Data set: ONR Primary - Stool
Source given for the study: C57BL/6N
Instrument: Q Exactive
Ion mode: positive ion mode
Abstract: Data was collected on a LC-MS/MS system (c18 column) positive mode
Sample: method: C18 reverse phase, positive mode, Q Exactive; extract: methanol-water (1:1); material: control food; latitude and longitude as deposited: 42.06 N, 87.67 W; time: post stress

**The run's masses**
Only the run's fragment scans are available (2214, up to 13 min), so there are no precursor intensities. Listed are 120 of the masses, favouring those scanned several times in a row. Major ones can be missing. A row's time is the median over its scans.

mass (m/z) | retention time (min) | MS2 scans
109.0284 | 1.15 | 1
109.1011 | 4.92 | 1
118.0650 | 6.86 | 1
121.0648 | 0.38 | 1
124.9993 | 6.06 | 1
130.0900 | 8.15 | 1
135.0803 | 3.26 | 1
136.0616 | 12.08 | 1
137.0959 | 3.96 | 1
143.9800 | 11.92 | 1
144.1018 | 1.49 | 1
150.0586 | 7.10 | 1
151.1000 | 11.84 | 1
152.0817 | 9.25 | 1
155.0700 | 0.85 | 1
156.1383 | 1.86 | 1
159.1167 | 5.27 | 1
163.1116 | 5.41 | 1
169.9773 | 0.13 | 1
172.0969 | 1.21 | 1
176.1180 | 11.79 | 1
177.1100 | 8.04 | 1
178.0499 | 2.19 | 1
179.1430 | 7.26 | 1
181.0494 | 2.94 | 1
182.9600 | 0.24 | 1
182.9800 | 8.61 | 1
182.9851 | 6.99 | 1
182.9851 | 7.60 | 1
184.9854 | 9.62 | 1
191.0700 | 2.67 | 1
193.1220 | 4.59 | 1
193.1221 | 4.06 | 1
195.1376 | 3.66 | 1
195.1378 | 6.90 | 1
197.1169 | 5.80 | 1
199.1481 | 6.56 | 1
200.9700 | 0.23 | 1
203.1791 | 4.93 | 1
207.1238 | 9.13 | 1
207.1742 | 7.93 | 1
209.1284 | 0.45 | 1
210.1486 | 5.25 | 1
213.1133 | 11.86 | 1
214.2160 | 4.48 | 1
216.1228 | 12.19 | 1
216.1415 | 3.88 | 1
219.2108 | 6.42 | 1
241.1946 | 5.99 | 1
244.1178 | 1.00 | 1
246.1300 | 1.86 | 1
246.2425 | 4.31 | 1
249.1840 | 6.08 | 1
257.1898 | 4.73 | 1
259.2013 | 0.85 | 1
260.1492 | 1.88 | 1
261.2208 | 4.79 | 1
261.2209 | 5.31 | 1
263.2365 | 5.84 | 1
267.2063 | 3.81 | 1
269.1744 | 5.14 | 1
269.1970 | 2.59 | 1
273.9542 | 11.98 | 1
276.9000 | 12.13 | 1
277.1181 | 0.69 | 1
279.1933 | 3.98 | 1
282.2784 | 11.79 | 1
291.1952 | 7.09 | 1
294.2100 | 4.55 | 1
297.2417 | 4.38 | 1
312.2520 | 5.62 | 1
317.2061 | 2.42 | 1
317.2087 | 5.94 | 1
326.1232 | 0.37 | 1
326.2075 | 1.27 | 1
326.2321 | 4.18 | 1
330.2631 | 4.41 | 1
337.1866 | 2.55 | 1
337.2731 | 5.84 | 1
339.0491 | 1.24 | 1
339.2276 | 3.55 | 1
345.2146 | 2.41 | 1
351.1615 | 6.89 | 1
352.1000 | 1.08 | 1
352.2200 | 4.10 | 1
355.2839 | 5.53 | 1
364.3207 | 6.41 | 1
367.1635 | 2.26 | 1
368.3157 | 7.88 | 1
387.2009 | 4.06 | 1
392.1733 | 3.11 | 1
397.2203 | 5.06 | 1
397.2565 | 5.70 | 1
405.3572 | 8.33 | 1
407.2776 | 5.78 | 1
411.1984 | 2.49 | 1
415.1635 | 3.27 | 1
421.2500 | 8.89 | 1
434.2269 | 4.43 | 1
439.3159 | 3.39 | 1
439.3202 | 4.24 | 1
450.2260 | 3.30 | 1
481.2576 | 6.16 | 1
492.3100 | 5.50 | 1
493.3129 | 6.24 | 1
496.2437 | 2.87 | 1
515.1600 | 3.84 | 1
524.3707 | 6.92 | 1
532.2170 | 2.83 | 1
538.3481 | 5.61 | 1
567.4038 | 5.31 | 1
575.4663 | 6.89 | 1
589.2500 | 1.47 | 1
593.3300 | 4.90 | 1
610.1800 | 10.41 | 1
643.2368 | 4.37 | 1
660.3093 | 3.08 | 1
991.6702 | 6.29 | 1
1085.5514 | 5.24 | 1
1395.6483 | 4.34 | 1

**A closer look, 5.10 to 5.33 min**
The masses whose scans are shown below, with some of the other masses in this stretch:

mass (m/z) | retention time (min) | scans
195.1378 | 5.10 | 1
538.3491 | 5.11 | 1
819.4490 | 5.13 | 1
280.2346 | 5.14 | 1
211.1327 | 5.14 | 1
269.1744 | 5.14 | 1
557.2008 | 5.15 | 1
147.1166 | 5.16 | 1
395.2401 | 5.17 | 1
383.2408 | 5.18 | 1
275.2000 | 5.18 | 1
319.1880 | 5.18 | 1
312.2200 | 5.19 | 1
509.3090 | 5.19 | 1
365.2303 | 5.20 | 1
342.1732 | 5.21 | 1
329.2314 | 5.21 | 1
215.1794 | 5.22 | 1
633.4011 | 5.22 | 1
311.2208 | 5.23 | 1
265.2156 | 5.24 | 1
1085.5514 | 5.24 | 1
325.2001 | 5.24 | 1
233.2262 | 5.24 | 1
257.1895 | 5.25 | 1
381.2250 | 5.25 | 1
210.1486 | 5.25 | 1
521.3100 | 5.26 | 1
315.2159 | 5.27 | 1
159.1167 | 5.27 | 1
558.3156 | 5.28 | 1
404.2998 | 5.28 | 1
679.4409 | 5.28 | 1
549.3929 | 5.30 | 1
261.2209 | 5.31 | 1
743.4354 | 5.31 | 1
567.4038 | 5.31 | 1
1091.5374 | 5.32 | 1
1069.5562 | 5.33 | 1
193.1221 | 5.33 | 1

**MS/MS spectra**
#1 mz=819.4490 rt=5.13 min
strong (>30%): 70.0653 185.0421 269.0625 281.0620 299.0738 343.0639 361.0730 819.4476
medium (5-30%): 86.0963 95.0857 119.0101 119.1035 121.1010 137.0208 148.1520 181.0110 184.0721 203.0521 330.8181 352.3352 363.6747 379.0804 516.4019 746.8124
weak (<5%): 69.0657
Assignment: Low-mass fragments fit 121.1010 C9H13+, 95.0857 C7H11+, 86.0963 C5H12N+, 70.0653 C4H8N+. Formula: undetermined. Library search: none.

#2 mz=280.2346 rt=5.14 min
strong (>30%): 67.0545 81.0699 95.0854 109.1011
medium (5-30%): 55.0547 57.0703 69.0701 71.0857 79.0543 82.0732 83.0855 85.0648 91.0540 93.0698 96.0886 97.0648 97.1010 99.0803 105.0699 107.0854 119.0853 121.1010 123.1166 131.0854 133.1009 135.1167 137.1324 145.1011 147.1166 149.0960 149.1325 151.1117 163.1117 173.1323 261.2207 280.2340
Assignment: Composition C18H31O2+; not identified further. What was isolated is the M+1 isotope of that ion. Confidence 0.97.

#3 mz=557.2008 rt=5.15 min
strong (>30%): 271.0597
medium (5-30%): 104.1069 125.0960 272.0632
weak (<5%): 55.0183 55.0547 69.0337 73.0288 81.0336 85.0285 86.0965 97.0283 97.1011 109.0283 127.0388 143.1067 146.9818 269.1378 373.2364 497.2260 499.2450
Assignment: Low-mass fragments fit 125.0960 C8H13O+, 104.1069 C5H14NO+. Formula: undetermined. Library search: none.

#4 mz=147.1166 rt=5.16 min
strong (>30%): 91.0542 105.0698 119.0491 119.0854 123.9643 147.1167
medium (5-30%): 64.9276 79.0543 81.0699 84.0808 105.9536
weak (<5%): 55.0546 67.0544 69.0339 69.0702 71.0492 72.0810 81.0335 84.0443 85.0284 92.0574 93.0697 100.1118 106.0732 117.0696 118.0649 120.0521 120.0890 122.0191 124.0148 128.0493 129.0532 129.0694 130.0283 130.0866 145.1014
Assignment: Mass differences fit C2H4 to 119.0854, C3H6 to 105.0698, C4H8 to 91.0542. Low-mass fragments fit 119.0854 C9H11+, 117.0696 C9H9+, 105.0698 C8H9+, 91.0542 C7H7+, 81.0699 C6H9+, 79.0543 C6H7+, 67.0544 C5H7+, 55.0546 C4H7+. Formula: undetermined. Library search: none.

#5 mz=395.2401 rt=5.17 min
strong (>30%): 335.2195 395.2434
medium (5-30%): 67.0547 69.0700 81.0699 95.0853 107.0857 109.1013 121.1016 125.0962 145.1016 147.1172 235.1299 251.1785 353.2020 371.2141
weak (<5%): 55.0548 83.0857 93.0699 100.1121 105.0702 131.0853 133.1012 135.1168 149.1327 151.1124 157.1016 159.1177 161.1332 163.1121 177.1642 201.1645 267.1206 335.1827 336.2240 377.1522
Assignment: Mass differences fit C2H4O2 to 335.2195. Low-mass fragments fit 157.1016 C12H13+, 147.1172 C11H15+, 145.1016 C11H13+, 135.1168 C10H15+, 133.1012 C10H13+, 131.0853 C10H11+, 125.0962 C8H13O+, 121.1016 C9H13+, 109.1013 C8H13+, 107.0857 C8H11+, 105.0702 C8H9+, 100.1121 C6H14N+, 95.0853 C7H11+, 93.0699 C7H9+, 83.0857 C6H11+, 81.0699 C6H9+, 69.0700 C5H9+, 67.0547 C5H7+, 55.0548 C4H7+. Formula: undetermined. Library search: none.

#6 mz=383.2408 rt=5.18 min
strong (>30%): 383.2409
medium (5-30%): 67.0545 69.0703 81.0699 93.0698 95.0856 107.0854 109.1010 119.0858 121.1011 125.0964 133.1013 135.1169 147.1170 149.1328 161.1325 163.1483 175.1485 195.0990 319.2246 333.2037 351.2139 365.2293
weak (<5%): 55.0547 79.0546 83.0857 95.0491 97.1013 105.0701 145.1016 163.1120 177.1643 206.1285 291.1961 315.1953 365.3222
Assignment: Best ion formula, uncertain: C21H35O6+. Another ion of the same compound would help confirm this. Confidence 0.71.
Annotated peaks:
m/z 55.0547 C4H7+
m/z 67.0545 C5H7+
m/z 69.0703 C5H9+
m/z 79.0546 C6H7+
m/z 81.0699 C6H9+
m/z 83.0857 C6H11+
m/z 93.0698 C7H9+
m/z 95.0491 C6H7O+
m/z 95.0856 C7H11+
m/z 97.1013 C7H13+
m/z 105.0701 C8H9+
m/z 107.0854 C8H11+
m/z 109.1010 C8H13+
m/z 119.0858 C9H11+
m/z 121.1011 C9H13+
m/z 125.0964 C8H13O+
m/z 133.1013 C10H13+
m/z 135.1169 C10H15+
m/z 145.1016 C11H13+
m/z 147.1170 C11H15+
m/z 149.1328 C11H17+
m/z 161.1325 C12H17+
m/z 163.1120 C11H15O+
m/z 163.1483 C12H19+
m/z 175.1485 C13H19+
m/z 177.1643 C13H21+
m/z 291.1961 C18H27O3+ loss of C3H8O3
m/z 315.1953 C20H27O3+
m/z 383.2409 C21H35O6+ precursor

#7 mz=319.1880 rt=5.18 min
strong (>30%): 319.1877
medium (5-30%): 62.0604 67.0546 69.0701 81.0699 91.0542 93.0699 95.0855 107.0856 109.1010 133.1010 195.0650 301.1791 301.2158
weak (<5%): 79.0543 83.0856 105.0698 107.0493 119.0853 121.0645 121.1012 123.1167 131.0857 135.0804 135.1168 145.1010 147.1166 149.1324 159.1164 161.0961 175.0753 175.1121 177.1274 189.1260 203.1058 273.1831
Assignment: Mass differences fit CH2O2 to 273.1831. Low-mass fragments fit 159.1164 C12H15+, 149.1324 C11H17+, 147.1166 C11H15+, 135.1168 C10H15+, 135.0804 C9H11O+, 133.1010 C10H13+, 123.1167 C9H15+, 121.1012 C9H13+, 119.0853 C9H11+, 109.1010 C8H13+, 107.0856 C8H11+, 107.0493 C7H7O+, 105.0698 C8H9+, 95.0855 C7H11+, 93.0699 C7H9+, 91.0542 C7H7+, 83.0856 C6H11+, 81.0699 C6H9+, 79.0543 C6H7+, 69.0701 C5H9+, 67.0546 C5H7+, 62.0604 C2H8NO+. Formula: undetermined. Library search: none.

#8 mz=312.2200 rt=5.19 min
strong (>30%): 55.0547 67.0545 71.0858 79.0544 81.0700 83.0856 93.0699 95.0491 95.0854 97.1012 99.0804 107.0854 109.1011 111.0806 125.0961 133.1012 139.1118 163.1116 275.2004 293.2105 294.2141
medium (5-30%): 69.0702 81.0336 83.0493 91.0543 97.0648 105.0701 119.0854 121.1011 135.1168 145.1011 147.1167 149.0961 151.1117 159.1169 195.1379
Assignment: Low-mass fragments fit 147.1167 C11H15+, 135.1168 C10H15+, 133.1012 C10H13+, 121.1011 C9H13+, 119.0854 C9H11+, 111.0806 C7H11O+, 109.1011 C8H13+, 107.0854 C8H11+, 105.0701 C8H9+, 99.0804 C6H11O+, 97.1012 C7H13+, 97.0648 C6H9O+, 95.0854 C7H11+, 95.0491 C6H7O+, 93.0699 C7H9+, 91.0543 C7H7+, 83.0856 C6H11+, 83.0493 C5H7O+, 81.0700 C6H9+, 81.0336 C5H5O+, 79.0544 C6H7+, 71.0858 C5H11+, 69.0702 C5H9+, 67.0545 C5H7+, 55.0547 C4H7+. Formula: undetermined. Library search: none.

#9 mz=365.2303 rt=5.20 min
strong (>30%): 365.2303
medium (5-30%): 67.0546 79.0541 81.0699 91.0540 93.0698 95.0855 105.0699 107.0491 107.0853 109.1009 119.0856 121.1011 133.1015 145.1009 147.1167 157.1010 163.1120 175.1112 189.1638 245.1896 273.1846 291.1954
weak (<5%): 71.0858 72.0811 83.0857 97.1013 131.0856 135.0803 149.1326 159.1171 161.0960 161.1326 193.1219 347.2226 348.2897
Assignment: Composition C21H33O5+; not identified further. Confidence 1.00.
Annotated peaks:
m/z 67.0546 C5H7+
m/z 71.0858 C5H11+
m/z 79.0541 C6H7+
m/z 81.0699 C6H9+
m/z 83.0857 C6H11+
m/z 91.0540 C7H7+
m/z 93.0698 C7H9+
m/z 95.0855 C7H11+
m/z 97.1013 C7H13+
m/z 105.0699 C8H9+
m/z 107.0491 C7H7O+
m/z 107.0853 C8H11+
m/z 109.1009 C8H13+
m/z 119.0856 C9H11+
m/z 121.1011 C9H13+
m/z 131.0856 C10H11+
m/z 133.1015 C10H13+
m/z 135.0803 C9H11O+
m/z 145.1009 C11H13+
m/z 147.1167 C11H15+
m/z 149.1326 C11H17+
m/z 157.1010 C12H13+
m/z 159.1171 C12H15+
m/z 161.0960 C11H13O+
m/z 161.1326 C12H17+
m/z 163.1120 C11H15O+
m/z 175.1112 C12H15O+
m/z 189.1638 C14H21+
m/z 193.1219 C12H17O2+
m/z 245.1896 C17H25O+
m/z 273.1846 C18H25O2+ loss of C3H8O3
m/z 291.1954 C18H27O3+ loss of C3H6O2
m/z 347.2226 C21H31O4+ loss of H2O
m/z 365.2303 C21H33O5+ precursor

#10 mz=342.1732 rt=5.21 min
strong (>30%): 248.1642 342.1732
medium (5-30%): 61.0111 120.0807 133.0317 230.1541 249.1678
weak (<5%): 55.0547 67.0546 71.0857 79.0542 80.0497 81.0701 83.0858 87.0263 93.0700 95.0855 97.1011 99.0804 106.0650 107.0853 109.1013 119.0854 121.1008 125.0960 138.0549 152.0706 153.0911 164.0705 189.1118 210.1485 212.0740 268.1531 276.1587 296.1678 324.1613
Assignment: Best ion formula, uncertain: C17H28NO4S+. Confidence 0.59.
Annotated peaks:
m/z 61.0111 C2H5S+
m/z 120.0807 C8H10N+
m/z 133.0317 C5H9O2S+
m/z 164.0705 C9H10NO2+
m/z 230.1541 C15H20NO+
m/z 248.1642 C15H22NO2+ loss of C2H6O2S
m/z 342.1732 C17H28NO4S+ precursor

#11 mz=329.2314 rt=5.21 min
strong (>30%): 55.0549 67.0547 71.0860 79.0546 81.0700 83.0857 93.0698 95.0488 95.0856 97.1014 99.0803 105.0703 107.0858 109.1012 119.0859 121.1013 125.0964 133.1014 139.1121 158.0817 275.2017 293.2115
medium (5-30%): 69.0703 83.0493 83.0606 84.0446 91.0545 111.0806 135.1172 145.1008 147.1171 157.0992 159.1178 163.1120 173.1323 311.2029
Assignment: Best ion formula, uncertain: C18H33O5+. Confidence 0.55.
Annotated peaks:
m/z 55.0549 C4H7+
m/z 67.0547 C5H7+
m/z 69.0703 C5H9+
m/z 71.0860 C5H11+
m/z 79.0546 C6H7+
m/z 81.0700 C6H9+
m/z 83.0493 C5H7O+
m/z 83.0857 C6H11+
m/z 91.0545 C7H7+
m/z 93.0698 C7H9+
m/z 95.0488 C6H7O+
m/z 95.0856 C7H11+
m/z 97.1014 C7H13+
m/z 99.0803 C6H11O+
m/z 105.0703 C8H9+
m/z 107.0858 C8H11+
m/z 109.1012 C8H13+
m/z 111.0806 C7H11O+
m/z 119.0859 C9H11+
m/z 121.1013 C9H13+
m/z 125.0964 C8H13O+
m/z 133.1014 C10H13+
m/z 135.1172 C10H15+
m/z 139.1121 C9H15O+
m/z 145.1008 C11H13+
m/z 147.1171 C11H15+
m/z 163.1120 C11H15O+
m/z 173.1323 C13H17+
m/z 275.2017 C18H27O2+ loss of 3 H2O
m/z 293.2115 C18H29O3+ loss of 2 H2O

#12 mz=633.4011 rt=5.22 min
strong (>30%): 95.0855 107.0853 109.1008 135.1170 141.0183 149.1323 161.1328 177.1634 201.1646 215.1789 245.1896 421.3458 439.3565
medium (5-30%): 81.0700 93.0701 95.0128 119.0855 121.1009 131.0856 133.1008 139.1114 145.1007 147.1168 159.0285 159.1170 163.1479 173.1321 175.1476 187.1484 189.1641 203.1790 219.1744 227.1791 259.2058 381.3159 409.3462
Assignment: Composition C36H57O9+; not identified further. Confidence 1.00.
Annotated peaks:
m/z 81.0700 C6H9+
m/z 93.0701 C7H9+
m/z 95.0128 C5H3O2+
m/z 95.0855 C7H11+
m/z 107.0853 C8H11+
m/z 109.1008 C8H13+
m/z 119.0855 C9H11+
m/z 121.1009 C9H13+
m/z 131.0856 C10H11+
m/z 133.1008 C10H13+
m/z 135.1170 C10H15+
m/z 139.1114 C9H15O+
m/z 141.0183 C6H5O4+
m/z 145.1007 C11H13+
m/z 147.1168 C11H15+
m/z 149.1323 C11H17+
m/z 159.0285 C6H7O5+
m/z 159.1170 C12H15+
m/z 161.1328 C12H17+
m/z 163.1479 C12H19+
m/z 173.1321 C13H17+
m/z 175.1476 C13H19+
m/z 177.1634 C13H21+
m/z 187.1484 C14H19+
m/z 189.1641 C14H21+
m/z 201.1646 C15H21+
m/z 203.1790 C15H23+
m/z 215.1789 C16H23+
m/z 219.1744 C15H23O+
m/z 227.1791 C17H23+
m/z 245.1896 C17H25O+
m/z 259.2058 C18H27O+
m/z 381.3159 C27H41O+
m/z 409.3462 C29H45O+
m/z 421.3458 C30H45O+
m/z 439.3565 C30H47O2+

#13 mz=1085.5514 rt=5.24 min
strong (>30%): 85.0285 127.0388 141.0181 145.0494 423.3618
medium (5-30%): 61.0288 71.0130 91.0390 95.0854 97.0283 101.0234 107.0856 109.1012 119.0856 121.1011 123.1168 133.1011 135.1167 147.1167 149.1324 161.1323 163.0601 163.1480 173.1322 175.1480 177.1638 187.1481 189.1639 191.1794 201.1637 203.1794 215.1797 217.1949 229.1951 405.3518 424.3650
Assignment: Composition C54H85O22+; not identified further. Confidence 0.98.
Annotated peaks:
m/z 61.0288 C2H5O2+
m/z 71.0130 C3H3O2+
m/z 85.0285 C4H5O2+
m/z 91.0390 C3H7O3+
m/z 95.0854 C7H11+
m/z 97.0283 C5H5O2+
m/z 101.0234 C4H5O3+
m/z 107.0856 C8H11+
m/z 109.1012 C8H13+
m/z 119.0856 C9H11+
m/z 121.1011 C9H13+
m/z 123.1168 C9H15+
m/z 127.0388 C6H7O3+
m/z 133.1011 C10H13+
m/z 135.1167 C10H15+
m/z 141.0181 C6H5O4+
m/z 145.0494 C6H9O4+
m/z 147.1167 C11H15+
m/z 149.1324 C11H17+
m/z 161.1323 C12H17+
m/z 163.0601 C6H11O5+
m/z 163.1480 C12H19+
m/z 173.1322 C13H17+
m/z 175.1480 C13H19+
m/z 177.1638 C13H21+
m/z 187.1481 C14H19+
m/z 189.1639 C14H21+
m/z 191.1794 C14H23+
m/z 201.1637 C15H21+
m/z 203.1794 C15H23+
m/z 215.1797 C16H23+
m/z 217.1949 C16H25+
m/z 229.1951 C17H25+
m/z 405.3518 C30H45+
m/z 423.3618 C30H47O+

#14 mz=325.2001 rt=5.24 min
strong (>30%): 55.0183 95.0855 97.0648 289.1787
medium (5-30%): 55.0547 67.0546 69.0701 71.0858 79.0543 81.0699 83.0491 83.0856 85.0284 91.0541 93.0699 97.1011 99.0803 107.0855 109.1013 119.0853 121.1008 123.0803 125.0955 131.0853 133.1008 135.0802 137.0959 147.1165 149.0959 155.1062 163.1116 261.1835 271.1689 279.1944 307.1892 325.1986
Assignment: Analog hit: FA 18:2;O3 | [M+H-2H2O]+ | delta +31.9898 | +O2. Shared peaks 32, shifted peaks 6. That gives C18H29O5+. Reads as two more oxygens. The link is tentative.
Annotated peaks:
m/z 55.0183 C3H3O+
m/z 55.0547 C4H7+
m/z 67.0546 C5H7+
m/z 69.0701 C5H9+
m/z 79.0543 C6H7+
m/z 81.0699 C6H9+
m/z 83.0856 C6H11+
m/z 91.0541 C7H7+
m/z 93.0699 C7H9+
m/z 95.0855 C7H11+
m/z 97.0648 C6H9O+
m/z 97.1011 C7H13+
m/z 107.0855 C8H11+
m/z 109.1013 C8H13+
m/z 119.0853 C9H11+
m/z 121.1008 C9H13+
m/z 123.0803 C8H11O+
m/z 125.0955 C8H13O+
m/z 131.0853 C10H11+
m/z 133.1008 C10H13+
m/z 135.0802 C9H11O+
m/z 137.0959 C9H13O+
m/z 147.1165 C11H15+
m/z 149.0959 C10H13O+
m/z 155.1062 C9H15O2+
m/z 163.1116 C11H15O+
m/z 271.1689 C18H23O2+ loss of 3 H2O
m/z 279.1944 C17H27O3+ loss of CH2O2
m/z 289.1787 C18H25O3+ loss of 2 H2O
m/z 307.1892 C18H27O4+ loss of H2O
m/z 325.1986 C18H29O5+ precursor

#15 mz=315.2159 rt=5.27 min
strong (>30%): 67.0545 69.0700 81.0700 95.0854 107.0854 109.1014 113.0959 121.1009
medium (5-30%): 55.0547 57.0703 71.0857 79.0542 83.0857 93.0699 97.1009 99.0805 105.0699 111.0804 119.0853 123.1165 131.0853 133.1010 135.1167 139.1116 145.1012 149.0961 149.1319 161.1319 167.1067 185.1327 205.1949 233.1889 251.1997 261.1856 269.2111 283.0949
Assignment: Composition C17H31O5+; not identified further. Confidence 1.00.
Annotated peaks:
m/z 55.0547 C4H7+
m/z 57.0703 C4H9+
m/z 67.0545 C5H7+
m/z 69.0700 C5H9+
m/z 71.0857 C5H11+
m/z 79.0542 C6H7+
m/z 81.0700 C6H9+
m/z 83.0857 C6H11+
m/z 93.0699 C7H9+
m/z 95.0854 C7H11+
m/z 97.1009 C7H13+
m/z 99.0805 C6H11O+
m/z 105.0699 C8H9+
m/z 107.0854 C8H11+
m/z 109.1014 C8H13+
m/z 111.0804 C7H11O+
m/z 113.0959 C7H13O+
m/z 119.0853 C9H11+
m/z 121.1009 C9H13+
m/z 123.1165 C9H15+
m/z 131.0853 C10H11+
m/z 133.1010 C10H13+
m/z 135.1167 C10H15+
m/z 139.1116 C9H15O+
m/z 145.1012 C11H13+
m/z 149.0961 C10H13O+
m/z 149.1319 C11H17+
m/z 161.1319 C12H17+
m/z 167.1067 C10H15O2+
m/z 185.1327 C14H17+
m/z 205.1949 C15H25+
m/z 233.1889 C16H25O+
m/z 251.1997 C16H27O2+ loss of CH2O2 + H2O
m/z 261.1856 C17H25O2+ loss of 3 H2O
m/z 269.2111 C16H29O3+ loss of CH2O2

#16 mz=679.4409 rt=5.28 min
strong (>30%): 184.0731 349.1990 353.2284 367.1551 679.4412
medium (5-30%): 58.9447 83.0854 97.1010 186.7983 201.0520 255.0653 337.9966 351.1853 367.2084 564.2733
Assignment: Low-mass fragments fit 97.1010 C7H13+, 83.0854 C6H11+. Formula: undetermined. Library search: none.

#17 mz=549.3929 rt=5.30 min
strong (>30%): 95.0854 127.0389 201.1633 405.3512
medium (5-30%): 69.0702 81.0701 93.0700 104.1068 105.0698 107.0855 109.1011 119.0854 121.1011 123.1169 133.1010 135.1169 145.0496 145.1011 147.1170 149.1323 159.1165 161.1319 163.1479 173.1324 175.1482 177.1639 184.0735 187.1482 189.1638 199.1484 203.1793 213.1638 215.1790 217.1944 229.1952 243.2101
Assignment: Composition C36H53O4+; not identified further. Confidence 0.94.
Annotated peaks:
m/z 69.0702 C5H9+
m/z 81.0701 C6H9+
m/z 93.0700 C7H9+
m/z 95.0854 C7H11+
m/z 105.0698 C8H9+
m/z 107.0855 C8H11+
m/z 109.1011 C8H13+
m/z 119.0854 C9H11+
m/z 121.1011 C9H13+
m/z 123.1169 C9H15+
m/z 127.0389 C6H7O3+
m/z 133.1010 C10H13+
m/z 135.1169 C10H15+
m/z 145.0496 C6H9O4+
m/z 145.1011 C11H13+
m/z 147.1170 C11H15+
m/z 149.1323 C11H17+
m/z 159.1165 C12H15+
m/z 161.1319 C12H17+
m/z 163.1479 C12H19+
m/z 173.1324 C13H17+
m/z 175.1482 C13H19+
m/z 177.1639 C13H21+
m/z 187.1482 C14H19+
m/z 189.1638 C14H21+
m/z 199.1484 C15H19+
m/z 201.1633 C15H21+
m/z 203.1793 C15H23+
m/z 213.1638 C16H21+
m/z 215.1790 C16H23+
m/z 217.1944 C16H25+
m/z 229.1952 C17H25+
m/z 243.2101 C18H27+
m/z 405.3512 C30H45+

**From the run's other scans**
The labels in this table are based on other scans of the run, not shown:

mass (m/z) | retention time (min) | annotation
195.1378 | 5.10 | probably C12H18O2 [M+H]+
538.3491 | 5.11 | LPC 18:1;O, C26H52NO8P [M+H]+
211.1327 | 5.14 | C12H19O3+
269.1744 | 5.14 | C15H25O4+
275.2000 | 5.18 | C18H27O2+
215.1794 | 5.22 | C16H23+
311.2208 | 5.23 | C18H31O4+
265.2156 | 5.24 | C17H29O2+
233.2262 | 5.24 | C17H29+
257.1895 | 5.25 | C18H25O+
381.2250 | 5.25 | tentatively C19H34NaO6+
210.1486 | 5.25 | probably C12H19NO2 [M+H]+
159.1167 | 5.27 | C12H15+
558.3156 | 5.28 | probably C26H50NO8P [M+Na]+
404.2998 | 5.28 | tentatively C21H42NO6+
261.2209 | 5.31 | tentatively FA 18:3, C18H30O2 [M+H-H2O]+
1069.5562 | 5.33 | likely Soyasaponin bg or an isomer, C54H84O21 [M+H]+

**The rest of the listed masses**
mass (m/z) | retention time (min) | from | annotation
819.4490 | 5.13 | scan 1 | unlabelled
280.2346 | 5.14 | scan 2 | perhaps an isotope peak of C18H31O2+
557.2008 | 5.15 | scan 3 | unlabelled
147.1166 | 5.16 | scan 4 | unlabelled
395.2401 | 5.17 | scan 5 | unlabelled
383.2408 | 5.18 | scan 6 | tentatively C21H35O6+
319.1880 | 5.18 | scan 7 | unlabelled
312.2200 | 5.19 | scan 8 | unlabelled
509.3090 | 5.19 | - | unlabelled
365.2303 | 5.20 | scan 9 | C21H33O5+
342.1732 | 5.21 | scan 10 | tentatively C17H28NO4S+
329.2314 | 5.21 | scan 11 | tentatively C18H33O5+
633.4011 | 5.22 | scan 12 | C36H57O9+
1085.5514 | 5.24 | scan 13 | C54H85O22+
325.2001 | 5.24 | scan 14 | C18H29O5+
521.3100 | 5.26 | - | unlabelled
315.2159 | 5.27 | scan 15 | C17H31O5+
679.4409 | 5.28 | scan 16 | unlabelled
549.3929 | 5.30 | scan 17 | C36H53O4+
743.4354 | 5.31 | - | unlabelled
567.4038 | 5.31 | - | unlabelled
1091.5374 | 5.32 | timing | probably [M+Na]+ of the molecule that gives 1069.5562 (likely Soyasaponin bg or an isomer)
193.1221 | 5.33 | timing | probably [M+H-NH3]+ of the molecule that gives 210.1486 (C12H19NO2)

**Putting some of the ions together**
- At 5.25 min, 2 masses probably come from one molecule, C12H19NO2: 210.1486 [M+H]+ and 193.1221 [M+H-NH3]+.
- At 5.33 min, 2 masses probably come from one molecule, likely Soyasaponin bg or an isomer (C54H84O21): 1069.5562 [M+H]+ and 1091.5374 [M+Na]+.